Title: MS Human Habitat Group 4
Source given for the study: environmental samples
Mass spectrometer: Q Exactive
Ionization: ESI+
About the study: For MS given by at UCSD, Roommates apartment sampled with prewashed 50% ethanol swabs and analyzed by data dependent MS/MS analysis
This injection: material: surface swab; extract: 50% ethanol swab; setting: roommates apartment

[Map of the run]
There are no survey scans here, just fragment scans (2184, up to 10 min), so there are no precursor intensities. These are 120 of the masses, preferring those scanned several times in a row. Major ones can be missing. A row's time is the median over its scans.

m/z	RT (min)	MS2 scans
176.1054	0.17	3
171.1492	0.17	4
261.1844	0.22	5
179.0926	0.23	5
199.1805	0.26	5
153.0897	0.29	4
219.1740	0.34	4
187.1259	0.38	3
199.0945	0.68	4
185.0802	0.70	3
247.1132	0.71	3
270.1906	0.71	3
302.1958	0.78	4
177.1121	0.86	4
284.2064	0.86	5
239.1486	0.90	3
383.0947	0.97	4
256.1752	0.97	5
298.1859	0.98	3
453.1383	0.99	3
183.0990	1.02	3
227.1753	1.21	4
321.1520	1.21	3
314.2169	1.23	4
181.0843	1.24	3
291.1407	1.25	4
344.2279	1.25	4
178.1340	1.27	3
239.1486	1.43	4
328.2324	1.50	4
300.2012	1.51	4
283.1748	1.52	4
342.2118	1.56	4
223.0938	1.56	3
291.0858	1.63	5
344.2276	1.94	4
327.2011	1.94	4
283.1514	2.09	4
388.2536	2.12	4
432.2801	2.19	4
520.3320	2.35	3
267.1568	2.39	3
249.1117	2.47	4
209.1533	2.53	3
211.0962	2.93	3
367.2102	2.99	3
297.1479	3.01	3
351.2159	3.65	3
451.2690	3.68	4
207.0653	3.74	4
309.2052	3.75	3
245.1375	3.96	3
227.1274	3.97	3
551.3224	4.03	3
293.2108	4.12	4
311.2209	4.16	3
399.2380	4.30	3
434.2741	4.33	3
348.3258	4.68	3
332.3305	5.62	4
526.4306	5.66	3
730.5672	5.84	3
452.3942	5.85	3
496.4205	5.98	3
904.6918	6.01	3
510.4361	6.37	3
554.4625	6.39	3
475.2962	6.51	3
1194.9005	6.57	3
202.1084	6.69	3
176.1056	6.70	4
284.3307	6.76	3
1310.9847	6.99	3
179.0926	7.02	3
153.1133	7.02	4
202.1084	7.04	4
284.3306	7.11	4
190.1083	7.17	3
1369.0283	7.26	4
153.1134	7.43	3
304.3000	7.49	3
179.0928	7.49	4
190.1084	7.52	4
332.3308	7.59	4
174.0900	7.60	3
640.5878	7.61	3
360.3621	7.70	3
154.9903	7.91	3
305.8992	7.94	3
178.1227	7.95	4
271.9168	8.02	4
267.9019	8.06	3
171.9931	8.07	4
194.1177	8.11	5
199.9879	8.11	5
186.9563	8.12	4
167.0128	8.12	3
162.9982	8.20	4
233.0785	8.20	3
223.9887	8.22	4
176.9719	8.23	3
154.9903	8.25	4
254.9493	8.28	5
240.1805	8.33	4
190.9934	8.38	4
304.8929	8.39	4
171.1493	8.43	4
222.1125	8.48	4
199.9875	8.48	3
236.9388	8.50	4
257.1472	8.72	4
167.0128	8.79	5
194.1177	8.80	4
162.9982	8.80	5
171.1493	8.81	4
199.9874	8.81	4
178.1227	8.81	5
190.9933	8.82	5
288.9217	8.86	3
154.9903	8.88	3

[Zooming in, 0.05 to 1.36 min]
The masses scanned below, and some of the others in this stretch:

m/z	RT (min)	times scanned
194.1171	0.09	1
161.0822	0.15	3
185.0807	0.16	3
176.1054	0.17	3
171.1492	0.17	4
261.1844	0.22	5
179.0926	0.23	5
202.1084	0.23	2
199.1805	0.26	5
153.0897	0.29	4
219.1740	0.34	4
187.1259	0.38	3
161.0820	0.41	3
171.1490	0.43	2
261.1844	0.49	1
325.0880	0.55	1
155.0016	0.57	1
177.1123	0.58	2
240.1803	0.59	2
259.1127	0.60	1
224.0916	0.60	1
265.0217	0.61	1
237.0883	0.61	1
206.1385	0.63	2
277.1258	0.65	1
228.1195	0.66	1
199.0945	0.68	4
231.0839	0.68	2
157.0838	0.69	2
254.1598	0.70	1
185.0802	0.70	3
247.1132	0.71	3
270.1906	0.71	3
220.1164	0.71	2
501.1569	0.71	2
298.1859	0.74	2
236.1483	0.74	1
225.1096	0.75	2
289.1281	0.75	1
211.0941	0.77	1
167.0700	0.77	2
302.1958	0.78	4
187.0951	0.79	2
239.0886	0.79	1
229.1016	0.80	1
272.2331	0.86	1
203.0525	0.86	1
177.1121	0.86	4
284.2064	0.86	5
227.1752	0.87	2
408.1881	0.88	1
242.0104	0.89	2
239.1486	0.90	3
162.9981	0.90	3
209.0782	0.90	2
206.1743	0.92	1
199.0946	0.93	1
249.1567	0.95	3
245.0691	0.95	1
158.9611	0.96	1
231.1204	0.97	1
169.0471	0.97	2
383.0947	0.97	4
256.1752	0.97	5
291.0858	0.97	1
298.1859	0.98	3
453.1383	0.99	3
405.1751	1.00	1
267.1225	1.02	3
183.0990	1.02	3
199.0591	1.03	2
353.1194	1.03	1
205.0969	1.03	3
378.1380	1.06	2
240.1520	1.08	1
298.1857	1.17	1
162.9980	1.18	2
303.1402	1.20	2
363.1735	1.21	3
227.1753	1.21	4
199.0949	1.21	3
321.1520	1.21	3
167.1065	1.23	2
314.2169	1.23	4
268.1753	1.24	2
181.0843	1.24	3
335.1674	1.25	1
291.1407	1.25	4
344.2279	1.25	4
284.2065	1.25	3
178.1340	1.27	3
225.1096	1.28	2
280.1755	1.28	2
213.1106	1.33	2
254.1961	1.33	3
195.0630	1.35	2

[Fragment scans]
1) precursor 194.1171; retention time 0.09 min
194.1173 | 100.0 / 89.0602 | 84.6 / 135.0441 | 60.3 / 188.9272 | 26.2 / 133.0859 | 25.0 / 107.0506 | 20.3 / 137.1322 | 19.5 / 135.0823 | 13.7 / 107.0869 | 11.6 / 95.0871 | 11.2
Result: Ion formula C11H16NO2+; adduct and structure open. Estimated probability 0.99.
Assigned peaks: 135.0441 C8H7O2+ (loss of C3H9N); 194.1173 C11H16NO2+ precursor

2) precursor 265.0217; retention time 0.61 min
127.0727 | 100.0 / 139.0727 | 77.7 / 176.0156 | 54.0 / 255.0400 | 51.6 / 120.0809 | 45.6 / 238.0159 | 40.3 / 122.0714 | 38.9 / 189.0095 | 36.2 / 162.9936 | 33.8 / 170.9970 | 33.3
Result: Formula: undetermined. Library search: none.

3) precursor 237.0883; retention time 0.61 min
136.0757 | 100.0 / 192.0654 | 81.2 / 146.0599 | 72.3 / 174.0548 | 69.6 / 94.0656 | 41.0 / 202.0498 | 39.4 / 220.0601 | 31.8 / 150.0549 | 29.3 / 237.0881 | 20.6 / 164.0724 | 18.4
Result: Probably not a sample metabolite as such: calcium adduct ion, CaC7H19NO5+. Estimated probability 0.56.

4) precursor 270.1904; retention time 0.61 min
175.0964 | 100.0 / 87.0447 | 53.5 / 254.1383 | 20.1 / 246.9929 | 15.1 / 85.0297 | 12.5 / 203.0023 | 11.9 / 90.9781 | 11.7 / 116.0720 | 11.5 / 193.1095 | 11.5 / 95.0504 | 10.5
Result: C11H28NO6+; most likely C11H24O6 as [M+NH4]+. No structure assigned. This scan alone may not settle the call. Estimated probability 0.74.
Assigned peaks: 87.0447 C4H7O2+; 175.0964 C8H15O4+

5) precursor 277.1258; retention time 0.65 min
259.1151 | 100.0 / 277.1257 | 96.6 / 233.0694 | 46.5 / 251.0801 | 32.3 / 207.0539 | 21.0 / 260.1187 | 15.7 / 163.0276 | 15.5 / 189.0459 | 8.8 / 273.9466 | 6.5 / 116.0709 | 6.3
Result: Neutral losses: H2O to 259.1151. By mass alone: 116.0709 C5H10NO2+. Formula: undetermined. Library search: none.

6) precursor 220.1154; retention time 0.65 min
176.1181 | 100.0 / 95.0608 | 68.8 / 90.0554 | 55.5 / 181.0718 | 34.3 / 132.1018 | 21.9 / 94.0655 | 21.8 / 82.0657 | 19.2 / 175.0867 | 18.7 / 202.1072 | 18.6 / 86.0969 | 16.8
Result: Ion formula probably C9H18NO5+.

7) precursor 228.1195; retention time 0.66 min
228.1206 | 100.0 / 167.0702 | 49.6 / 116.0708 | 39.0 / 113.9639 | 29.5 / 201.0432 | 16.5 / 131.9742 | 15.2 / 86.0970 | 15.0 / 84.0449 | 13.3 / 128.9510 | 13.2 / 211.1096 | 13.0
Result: Ion formula C9H19NNaO4+; adduct and structure open. This ion alone may not settle the call.

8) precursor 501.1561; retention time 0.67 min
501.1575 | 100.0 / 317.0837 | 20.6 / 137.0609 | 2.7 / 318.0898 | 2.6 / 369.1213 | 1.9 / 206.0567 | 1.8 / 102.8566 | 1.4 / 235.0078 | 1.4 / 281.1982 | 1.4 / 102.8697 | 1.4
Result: C20H30NaO13+; most likely C20H30O13 as [M+Na]+. No structure assigned. This scan alone may not settle the call. Estimated probability 0.85.
Assigned peaks: 235.0078 C7H7O9+; 317.0837 C11H18NaO9+ (loss of C9H12O4); 501.1575 C20H30NaO13+ precursor

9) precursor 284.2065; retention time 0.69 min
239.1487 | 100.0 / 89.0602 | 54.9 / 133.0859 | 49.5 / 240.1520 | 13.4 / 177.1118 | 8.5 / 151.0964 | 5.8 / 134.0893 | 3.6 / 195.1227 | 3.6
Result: [M+NH4]+ of C12H26O6; best candidate, uncertain: 3,6,9,12,15-Pentaoxaheptadecan-1-ol, CCOCCOCCOCCOCCOCCO. Estimated probability 0.55. Class: Organooxygen compounds.
Structure candidates for C12H26O6 [M+NH4]+, most likely first: 3,6,9,12,15-Pentaoxaheptadecan-1-ol, CCOCCOCCOCCOCCOCCO, p=0.55; not listed, p=0.45
Assigned peaks: 89.0602 C4H9O2+; 151.0964 C6H15O4+ (loss of C6H15NO2); 239.1487 C10H23O6+ (loss of C2H7N)

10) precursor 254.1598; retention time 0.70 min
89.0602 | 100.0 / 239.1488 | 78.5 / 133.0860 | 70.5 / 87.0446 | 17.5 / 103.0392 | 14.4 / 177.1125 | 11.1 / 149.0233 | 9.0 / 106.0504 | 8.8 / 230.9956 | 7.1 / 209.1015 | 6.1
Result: C10H24NO6+; most likely C10H20O6 as [M+NH4]+. No structure assigned. Estimated probability 0.82.
Assigned peaks: 87.0446 C4H7O2+; 89.0602 C4H9O2+ (loss of C6H15NO4); 103.0392 C4H7O3+; 177.1125 C8H17O4+ (loss of C2H7NO2); 209.1015 C8H17O6+ (loss of C2H7N)

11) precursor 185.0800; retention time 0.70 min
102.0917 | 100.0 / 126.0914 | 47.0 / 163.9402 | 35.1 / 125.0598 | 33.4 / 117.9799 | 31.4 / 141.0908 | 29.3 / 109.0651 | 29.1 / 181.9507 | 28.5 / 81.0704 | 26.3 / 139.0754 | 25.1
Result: Ion formula probably C9H13O4+. Some main peaks are unassigned, so the spectrum may be mixed.

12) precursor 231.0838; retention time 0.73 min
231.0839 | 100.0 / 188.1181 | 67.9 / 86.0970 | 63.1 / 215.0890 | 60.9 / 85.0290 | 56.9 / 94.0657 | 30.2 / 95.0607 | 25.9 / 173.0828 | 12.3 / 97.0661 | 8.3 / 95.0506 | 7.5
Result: By mass alone: 95.0607 C5H7N2+, 94.0657 C6H8N+. Formula: undetermined. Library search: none.

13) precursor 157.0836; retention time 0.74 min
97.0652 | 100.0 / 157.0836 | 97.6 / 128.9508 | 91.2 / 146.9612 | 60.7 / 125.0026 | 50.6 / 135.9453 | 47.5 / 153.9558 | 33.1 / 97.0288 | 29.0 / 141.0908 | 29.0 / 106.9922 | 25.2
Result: Ion formula probably C6H14NaO3+. This spectrum alone may not be enough to confirm it. Some main peaks are unassigned, so the spectrum may be mixed.

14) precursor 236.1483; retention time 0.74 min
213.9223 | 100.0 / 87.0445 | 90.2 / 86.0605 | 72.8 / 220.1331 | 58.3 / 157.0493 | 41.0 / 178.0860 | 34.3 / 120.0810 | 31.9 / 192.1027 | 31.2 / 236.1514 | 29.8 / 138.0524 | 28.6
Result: Ion formula probably C10H22NO5+. Some main peaks are unassigned, so the spectrum may be mixed.

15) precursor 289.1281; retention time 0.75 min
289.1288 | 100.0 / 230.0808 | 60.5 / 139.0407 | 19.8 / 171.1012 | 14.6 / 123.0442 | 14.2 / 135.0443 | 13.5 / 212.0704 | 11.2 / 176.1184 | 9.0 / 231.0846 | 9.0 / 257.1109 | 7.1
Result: C14H17N4O3+; most likely C14H16N4O3 as [M+H]+. No structure assigned. Estimated probability 0.75.
Assigned peaks: 123.0442 C7H7O2+ (loss of C7H10N4O); 135.0443 C8H7O2+ (loss of C6H10N4O); 176.1184 C10H14N3+ (loss of C4H3NO3); 212.0704 C13H10NO2+ (loss of CH7N3O); 230.0808 C13H12NO3+ (loss of CH5N3); 289.1288 C14H17N4O3+ precursor

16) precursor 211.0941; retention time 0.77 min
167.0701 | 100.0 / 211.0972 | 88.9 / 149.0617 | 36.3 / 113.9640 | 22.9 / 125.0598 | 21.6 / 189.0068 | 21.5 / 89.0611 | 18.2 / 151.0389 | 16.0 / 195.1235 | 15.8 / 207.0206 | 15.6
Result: C11H15O4+; most likely C11H14O4 as [M+H]+. No structure assigned.

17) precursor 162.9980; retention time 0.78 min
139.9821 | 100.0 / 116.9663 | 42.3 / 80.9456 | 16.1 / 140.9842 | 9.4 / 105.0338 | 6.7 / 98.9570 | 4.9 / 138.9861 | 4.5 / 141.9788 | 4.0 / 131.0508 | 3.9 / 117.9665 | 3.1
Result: Reads as inorganic or metal-containing ion. Estimated probability 0.80.

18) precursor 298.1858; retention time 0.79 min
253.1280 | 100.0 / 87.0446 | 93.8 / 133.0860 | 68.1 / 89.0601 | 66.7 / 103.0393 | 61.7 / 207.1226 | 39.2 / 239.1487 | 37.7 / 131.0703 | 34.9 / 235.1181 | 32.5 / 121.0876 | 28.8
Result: Ion formula probably C12H28NO7+. Estimated probability 0.59.
Assigned peaks: 87.0446 C4H7O2+; 89.0601 C4H9O2+; 103.0393 C4H7O3+; 131.0703 C6H11O3+; 207.1226 C9H19O5+ (loss of C3H9NO2); 235.1181 C10H19O6+; 239.1487 C10H23O6+ (loss of C2H5NO); 253.1280 C10H21O7+ (loss of C2H7N)

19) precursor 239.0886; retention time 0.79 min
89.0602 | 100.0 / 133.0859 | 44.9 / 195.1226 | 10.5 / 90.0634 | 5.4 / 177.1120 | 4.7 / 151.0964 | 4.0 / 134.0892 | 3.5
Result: Ion formula probably C10H16NaO5+. This ion alone may not settle the call. Estimated probability 0.85.
Assigned peaks: 89.0602 C4H9O2+ (loss of C6H7NaO3); 151.0964 C6H15O4+ (loss of C4HNaO)

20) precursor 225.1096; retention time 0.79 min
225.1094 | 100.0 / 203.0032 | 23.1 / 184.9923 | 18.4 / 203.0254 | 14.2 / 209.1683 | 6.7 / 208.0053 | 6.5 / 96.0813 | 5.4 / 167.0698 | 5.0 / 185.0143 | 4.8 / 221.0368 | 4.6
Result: Ion formula probably C10H18NaO4+.

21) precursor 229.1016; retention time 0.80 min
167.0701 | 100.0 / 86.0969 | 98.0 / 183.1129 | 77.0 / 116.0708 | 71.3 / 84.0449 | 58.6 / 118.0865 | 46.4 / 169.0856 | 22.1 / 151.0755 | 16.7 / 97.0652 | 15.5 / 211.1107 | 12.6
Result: By mass alone: 118.0865 C5H12NO2+, 116.0708 C5H10NO2+, 97.0652 C6H9O+, 86.0969 C5H12N+, 84.0449 C4H6NO+. Possible markers: 86.0969 (leucine or isoleucine immonium), 84.0449 (glutamate or glutamine fragment). Formula: undetermined. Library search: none.

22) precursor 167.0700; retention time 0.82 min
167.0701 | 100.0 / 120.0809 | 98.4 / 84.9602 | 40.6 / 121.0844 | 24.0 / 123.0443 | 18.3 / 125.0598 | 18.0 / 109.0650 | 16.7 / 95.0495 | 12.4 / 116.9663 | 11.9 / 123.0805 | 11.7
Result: Neutral losses: C2H2O to 125.0598, CO2 to 123.0805. By mass alone: 125.0598 C7H9O2+, 123.0805 C8H11O+, 123.0443 C7H7O2+, 109.0650 C7H9O+, 95.0495 C6H7O+. Formula: undetermined. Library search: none.

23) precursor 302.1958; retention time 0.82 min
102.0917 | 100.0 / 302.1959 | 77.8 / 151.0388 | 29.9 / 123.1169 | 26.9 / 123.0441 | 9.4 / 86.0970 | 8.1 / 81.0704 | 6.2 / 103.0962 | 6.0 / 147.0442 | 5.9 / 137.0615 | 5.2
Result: Likely CC1(C)CC(OC(=O)CCC(=O)O)CC(C)(C)N1CCO (C15H27NO5, [M+H]+). Estimated probability 0.71.
Structure candidates for C15H27NO5 [M+H]+, most likely first: CC1(C)CC(OC(=O)CCC(=O)O)CC(C)(C)N1CCO, p=0.71; not listed, p=0.29
Assigned peaks: 81.0704 C6H9+; 86.0970 C5H12N+; 102.0917 C5H12NO+; 123.0441 C7H7O2+; 123.1169 C9H15+ (loss of C6H13NO5); 147.0442 C9H7O2+; 151.0388 C8H7O3+; 302.1959 C15H28NO5+ precursor

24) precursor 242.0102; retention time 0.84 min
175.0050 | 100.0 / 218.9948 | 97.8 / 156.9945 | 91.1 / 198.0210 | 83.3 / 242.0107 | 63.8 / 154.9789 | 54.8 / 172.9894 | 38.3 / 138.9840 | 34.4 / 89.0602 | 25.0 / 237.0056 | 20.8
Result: Probably not a sample metabolite as such: iron adduct ion, FeC8H12NO4+. Estimated probability 0.91.

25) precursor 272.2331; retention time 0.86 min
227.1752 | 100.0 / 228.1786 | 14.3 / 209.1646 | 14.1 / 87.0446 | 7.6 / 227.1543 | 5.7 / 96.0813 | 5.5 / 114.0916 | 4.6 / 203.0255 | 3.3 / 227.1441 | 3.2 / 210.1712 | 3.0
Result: Neutral losses: C2H7N to 227.1752. Ranked ion formulas (unconfirmed): C14H30N3O2+ 0.53. Top candidate: [M+H]+ of C14H29N3O2. Assuming C14H30N3O2+: fragment formulas: 227.1752 C12H23N2O2+, 209.1646 C12H21N2O+, 114.0916 C6H12NO+, 96.0813 C6H10N+, 87.0446 C4H7O2+. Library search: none.

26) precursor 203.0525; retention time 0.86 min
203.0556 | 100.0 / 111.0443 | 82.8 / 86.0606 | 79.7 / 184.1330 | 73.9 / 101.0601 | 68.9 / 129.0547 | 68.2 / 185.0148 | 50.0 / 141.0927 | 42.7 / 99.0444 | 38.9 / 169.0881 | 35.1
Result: By mass alone: 101.0601 C5H9O2+. Formula: undetermined. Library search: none.

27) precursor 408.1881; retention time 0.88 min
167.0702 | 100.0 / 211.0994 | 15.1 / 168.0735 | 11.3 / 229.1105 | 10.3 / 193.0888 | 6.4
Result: Tentatively COc1cc(CC(O)CO)cc(OC)c1OC1OC(CO)C(O)C(O)C1O or a related isomer (C17H26O10, [M+NH4]+). Estimated probability 0.53.
Assigned peaks: 167.0702 C9H11O3+; 211.0994 C14H13NO+•; 229.1105 C14H15NO2+•

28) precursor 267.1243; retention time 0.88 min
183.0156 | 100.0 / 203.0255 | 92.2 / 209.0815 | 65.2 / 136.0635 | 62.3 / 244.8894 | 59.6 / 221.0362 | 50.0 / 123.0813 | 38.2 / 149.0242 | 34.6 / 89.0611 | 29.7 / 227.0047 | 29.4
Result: Formula: undetermined. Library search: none.

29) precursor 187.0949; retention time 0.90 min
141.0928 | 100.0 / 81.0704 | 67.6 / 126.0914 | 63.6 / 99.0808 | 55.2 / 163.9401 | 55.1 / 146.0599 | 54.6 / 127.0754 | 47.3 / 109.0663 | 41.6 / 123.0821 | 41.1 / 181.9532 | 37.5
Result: By mass alone: 127.0754 C7H11O2+, 126.0914 C7H12NO+, 99.0808 C6H11O+. Formula: undetermined. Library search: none.

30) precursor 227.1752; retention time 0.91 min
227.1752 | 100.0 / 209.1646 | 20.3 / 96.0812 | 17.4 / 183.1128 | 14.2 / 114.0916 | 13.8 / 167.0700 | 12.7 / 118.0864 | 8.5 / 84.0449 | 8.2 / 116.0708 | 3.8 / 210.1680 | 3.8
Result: Ion formula C12H23N2O2+; adduct and structure open. This scan alone may not settle the call. Estimated probability 0.95.
Assigned peaks: 84.0449 C4H6NO+ (loss of C8H17NO); 96.0812 C6H10N+ (loss of C6H13NO2); 114.0916 C6H12NO+ (loss of C6H11NO); 116.0708 C5H10NO2+ (loss of C7H13N); 118.0864 C5H12NO2+ (loss of C7H11N); 183.1128 C9H15N2O2+ (loss of C3H8); 209.1646 C12H21N2O+ (loss of H2O); 227.1752 C12H23N2O2+ precursor

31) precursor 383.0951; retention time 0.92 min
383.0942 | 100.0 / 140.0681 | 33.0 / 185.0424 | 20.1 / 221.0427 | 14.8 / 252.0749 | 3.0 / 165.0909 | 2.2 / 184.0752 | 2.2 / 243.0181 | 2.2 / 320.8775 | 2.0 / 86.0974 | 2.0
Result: Ion formula C15H20NaO10+; adduct and structure open. Estimated probability 0.99.
Assigned peaks: 165.0909 C10H13O2+; 185.0424 C6H10NaO5+ (loss of C9H10O5); 221.0427 C9H10NaO5+ (loss of C6H10O5); 383.0942 C15H20NaO10+ precursor

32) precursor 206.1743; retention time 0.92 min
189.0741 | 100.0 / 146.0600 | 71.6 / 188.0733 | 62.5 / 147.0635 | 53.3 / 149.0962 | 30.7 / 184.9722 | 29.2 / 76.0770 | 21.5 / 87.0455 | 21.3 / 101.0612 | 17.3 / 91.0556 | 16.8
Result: Ion formula probably C10H24NO3+. This scan alone may not settle the call. Some main peaks are unassigned, so the spectrum may be mixed.

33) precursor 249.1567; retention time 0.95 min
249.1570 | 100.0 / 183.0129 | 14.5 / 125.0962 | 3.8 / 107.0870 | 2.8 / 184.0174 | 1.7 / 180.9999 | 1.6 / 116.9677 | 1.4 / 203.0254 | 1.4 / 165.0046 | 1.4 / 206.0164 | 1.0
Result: Ion formula C12H22N2NaO2+; adduct and structure open. This scan alone may not settle the call.

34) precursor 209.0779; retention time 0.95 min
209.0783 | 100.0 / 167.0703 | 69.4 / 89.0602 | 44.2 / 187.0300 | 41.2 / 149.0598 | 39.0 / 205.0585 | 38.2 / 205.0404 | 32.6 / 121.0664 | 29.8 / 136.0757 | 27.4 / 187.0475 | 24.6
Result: Ion formula probably C9H14NaO4+. This scan alone may not settle the call. Some main peaks are unassigned, so the spectrum may be mixed.

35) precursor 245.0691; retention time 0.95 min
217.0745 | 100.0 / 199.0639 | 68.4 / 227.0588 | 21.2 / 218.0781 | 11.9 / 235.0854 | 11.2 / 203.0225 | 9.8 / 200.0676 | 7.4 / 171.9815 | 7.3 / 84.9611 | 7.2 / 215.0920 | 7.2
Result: Reads as metal adduct ion. Estimated probability 0.85.

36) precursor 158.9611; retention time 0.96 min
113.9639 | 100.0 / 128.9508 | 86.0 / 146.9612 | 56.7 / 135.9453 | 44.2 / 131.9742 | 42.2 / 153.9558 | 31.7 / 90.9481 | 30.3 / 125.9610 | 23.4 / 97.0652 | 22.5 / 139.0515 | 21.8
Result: Reads as inorganic or metal-containing ion. Estimated probability 0.80.

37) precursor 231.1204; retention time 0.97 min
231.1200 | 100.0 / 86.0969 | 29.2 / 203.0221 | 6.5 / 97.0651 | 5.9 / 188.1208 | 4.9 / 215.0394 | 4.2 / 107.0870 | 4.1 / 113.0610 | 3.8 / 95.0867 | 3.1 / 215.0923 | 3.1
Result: By mass alone: 86.0969 C5H12N+. Possible markers: 86.0969 (leucine or isoleucine immonium). Formula: undetermined. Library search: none.

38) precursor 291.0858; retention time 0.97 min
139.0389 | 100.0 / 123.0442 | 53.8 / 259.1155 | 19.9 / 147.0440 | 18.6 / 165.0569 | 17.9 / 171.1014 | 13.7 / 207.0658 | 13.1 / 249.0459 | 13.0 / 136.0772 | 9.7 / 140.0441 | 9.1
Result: Likely epicatechin, Oc1cc(O)c2c(c1)OC(c1ccc(O)c(O)c1)C(O)C2 (C15H14O6, [M+H]+). Estimated probability 0.79. Class: Flavonoids.
Structure candidates for C15H14O6 [M+H]+, most likely first: epicatechin, Oc1cc(O)c2c(c1)OC(c1ccc(O)c(O)c1)C(O)C2, p=0.79; Oc1cc(O)c(CC2OC2c2ccc(O)c(O)c2)c(O)c1, p=0.03; not listed, p=0.18
Assigned peaks: 123.0442 C7H7O2+ (loss of C8H8O4); 139.0389 C7H7O3+ (loss of C8H8O3); 147.0440 C9H7O2+ (loss of C6H8O4); 207.0658 C11H11O4+ (loss of C4H4O2)

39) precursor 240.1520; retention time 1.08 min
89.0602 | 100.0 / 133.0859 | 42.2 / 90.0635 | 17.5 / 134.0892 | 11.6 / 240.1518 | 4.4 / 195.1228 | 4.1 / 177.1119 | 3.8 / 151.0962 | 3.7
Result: Likely pentaethylene glycol, OCCOCCOCCOCCOCCO (C10H22O6, [M+H]+). Estimated probability 0.83. Class: Organooxygen compounds. What was isolated is the M+1 isotope of that ion.

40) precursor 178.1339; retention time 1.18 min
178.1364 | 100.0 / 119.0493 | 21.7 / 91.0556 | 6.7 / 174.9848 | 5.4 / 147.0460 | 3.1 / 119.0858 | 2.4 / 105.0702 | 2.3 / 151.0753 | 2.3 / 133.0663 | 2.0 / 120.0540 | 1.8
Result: By mass alone: 119.0858 C9H11+, 105.0702 C8H9+. Formula: undetermined. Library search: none.

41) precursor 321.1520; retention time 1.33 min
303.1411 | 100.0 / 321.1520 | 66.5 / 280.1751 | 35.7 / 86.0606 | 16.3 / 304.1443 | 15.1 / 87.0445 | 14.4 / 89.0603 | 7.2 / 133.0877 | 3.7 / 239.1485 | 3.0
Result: Neutral losses: H2O to 303.1411. By mass alone: 89.0603 C4H9O2+, 87.0445 C4H7O2+, 86.0606 C4H8NO+. Formula: undetermined. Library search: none.

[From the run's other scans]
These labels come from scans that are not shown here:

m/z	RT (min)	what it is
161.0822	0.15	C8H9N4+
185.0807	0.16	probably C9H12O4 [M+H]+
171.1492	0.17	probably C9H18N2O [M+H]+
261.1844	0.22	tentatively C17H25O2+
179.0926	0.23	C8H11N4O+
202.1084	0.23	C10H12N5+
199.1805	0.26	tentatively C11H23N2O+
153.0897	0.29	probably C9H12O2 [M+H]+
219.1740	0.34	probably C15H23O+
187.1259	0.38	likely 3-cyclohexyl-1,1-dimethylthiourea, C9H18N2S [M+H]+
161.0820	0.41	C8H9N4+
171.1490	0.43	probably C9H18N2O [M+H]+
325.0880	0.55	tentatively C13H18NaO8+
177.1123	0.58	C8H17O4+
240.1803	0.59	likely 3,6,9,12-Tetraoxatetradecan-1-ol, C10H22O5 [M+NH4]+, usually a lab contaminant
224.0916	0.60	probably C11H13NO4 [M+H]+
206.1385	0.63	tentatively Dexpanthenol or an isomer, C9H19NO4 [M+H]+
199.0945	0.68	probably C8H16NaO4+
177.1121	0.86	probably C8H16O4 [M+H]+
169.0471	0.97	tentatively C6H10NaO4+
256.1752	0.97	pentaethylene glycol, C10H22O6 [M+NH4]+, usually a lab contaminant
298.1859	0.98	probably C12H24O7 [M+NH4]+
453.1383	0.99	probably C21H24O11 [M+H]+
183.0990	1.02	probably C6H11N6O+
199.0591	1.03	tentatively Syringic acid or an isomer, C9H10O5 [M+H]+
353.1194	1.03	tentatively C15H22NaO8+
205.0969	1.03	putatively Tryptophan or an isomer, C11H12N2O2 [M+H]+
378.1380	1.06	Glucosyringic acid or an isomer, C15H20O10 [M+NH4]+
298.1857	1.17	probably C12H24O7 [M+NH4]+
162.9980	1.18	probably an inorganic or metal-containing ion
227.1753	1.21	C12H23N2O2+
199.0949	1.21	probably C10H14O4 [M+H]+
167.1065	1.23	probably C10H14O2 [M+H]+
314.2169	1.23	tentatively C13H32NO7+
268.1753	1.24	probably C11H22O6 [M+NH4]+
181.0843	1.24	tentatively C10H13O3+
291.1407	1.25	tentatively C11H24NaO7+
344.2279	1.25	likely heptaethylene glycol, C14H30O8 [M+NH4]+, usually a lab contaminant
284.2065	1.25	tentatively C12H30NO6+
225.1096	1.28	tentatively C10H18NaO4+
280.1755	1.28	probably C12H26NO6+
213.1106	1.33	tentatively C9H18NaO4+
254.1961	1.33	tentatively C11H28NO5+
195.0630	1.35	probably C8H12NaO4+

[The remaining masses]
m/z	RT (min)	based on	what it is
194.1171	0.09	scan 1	C11H16NO2+
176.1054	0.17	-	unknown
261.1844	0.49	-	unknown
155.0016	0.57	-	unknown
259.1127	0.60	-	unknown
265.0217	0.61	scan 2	unknown
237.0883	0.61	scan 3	probably a calcium adduct ion
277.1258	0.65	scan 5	unknown
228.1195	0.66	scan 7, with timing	probably [M+Na]+ of the molecule that gives 206.1385 (tentatively Dexpanthenol or an isomer)
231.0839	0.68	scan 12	unknown
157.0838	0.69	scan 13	tentatively C6H14NaO3+ (the spectrum may be mixed)
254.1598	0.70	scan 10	probably C10H20O6 [M+NH4]+
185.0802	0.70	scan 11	tentatively C9H13O4+ (the spectrum may be mixed)
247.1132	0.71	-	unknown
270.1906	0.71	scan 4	probably C11H24O6 [M+NH4]+
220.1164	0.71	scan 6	tentatively C9H18NO5+
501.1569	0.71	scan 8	probably C20H30O13 [M+Na]+
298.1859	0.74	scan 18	tentatively C12H28NO7+
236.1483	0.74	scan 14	tentatively C10H22NO5+ (the spectrum may be mixed)
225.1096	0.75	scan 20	tentatively C10H18NaO4+
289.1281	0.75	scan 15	probably C14H16N4O3 [M+H]+
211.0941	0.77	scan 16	probably C11H14O4 [M+H]+
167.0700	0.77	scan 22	unknown
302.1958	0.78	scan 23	likely CC1(C)CC(OC(=O)CCC(=O)O)CC(C)(C)N1CCO, C15H27NO5 [M+H]+, usually a lab contaminant
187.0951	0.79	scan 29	unknown
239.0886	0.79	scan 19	tentatively C10H16NaO5+
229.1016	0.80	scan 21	unknown
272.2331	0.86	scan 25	unknown
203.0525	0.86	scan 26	unknown
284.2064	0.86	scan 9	tentatively 3,6,9,12,15-Pentaoxaheptadecan-1-ol, C12H26O6 [M+NH4]+, usually a lab contaminant
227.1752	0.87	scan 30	probably C12H23N2O2+
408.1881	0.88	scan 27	tentatively COc1cc(CC(O)CO)cc(OC)c1OC1OC(CO)C(O)C(O)C1O or an isomer, C17H26O10 [M+NH4]+
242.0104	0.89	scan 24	probably an iron adduct ion
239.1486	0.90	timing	probably [M+H]+ of the molecule that gives 256.1752 (pentaethylene glycol), usually a lab contaminant
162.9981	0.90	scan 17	probably an inorganic or metal-containing ion
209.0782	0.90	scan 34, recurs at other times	tentatively C9H14NaO4+ (the spectrum may be mixed) (perhaps background, or a peak's tail)
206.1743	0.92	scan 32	tentatively C10H24NO3+ (the spectrum may be mixed)
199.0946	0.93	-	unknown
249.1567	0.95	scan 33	probably C12H22N2NaO2+
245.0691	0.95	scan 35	probably a metal adduct ion
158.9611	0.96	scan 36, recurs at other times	probably an inorganic or metal-containing ion (perhaps background, or a peak's tail)
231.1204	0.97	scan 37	unknown
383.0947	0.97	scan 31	C15H20NaO10+
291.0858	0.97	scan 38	likely epicatechin, C15H14O6 [M+H]+
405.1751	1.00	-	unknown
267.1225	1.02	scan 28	unknown
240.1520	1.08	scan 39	perhaps an isotope peak of C10H23O6+
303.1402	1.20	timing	probably [M+Na]+ of the molecule that gives 298.1857 (C12H24O7)
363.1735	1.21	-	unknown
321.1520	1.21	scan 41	unknown
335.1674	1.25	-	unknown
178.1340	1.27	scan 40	unknown

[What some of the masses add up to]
- At 0.63 min, 2 masses probably come from one molecule, tentatively Dexpanthenol or an isomer (C9H19NO4): 206.1385 [M+H]+ and 228.1195 [M+Na]+.
- At 0.97 min, 2 masses probably come from one molecule, pentaethylene glycol (C10H22O6), usually a lab contaminant: 256.1752 [M+NH4]+ and 239.1486 [M+H]+.
- At 1.17 min, 2 masses probably come from one molecule, C12H24O7: 298.1857 [M+NH4]+ and 303.1402 [M+Na]+.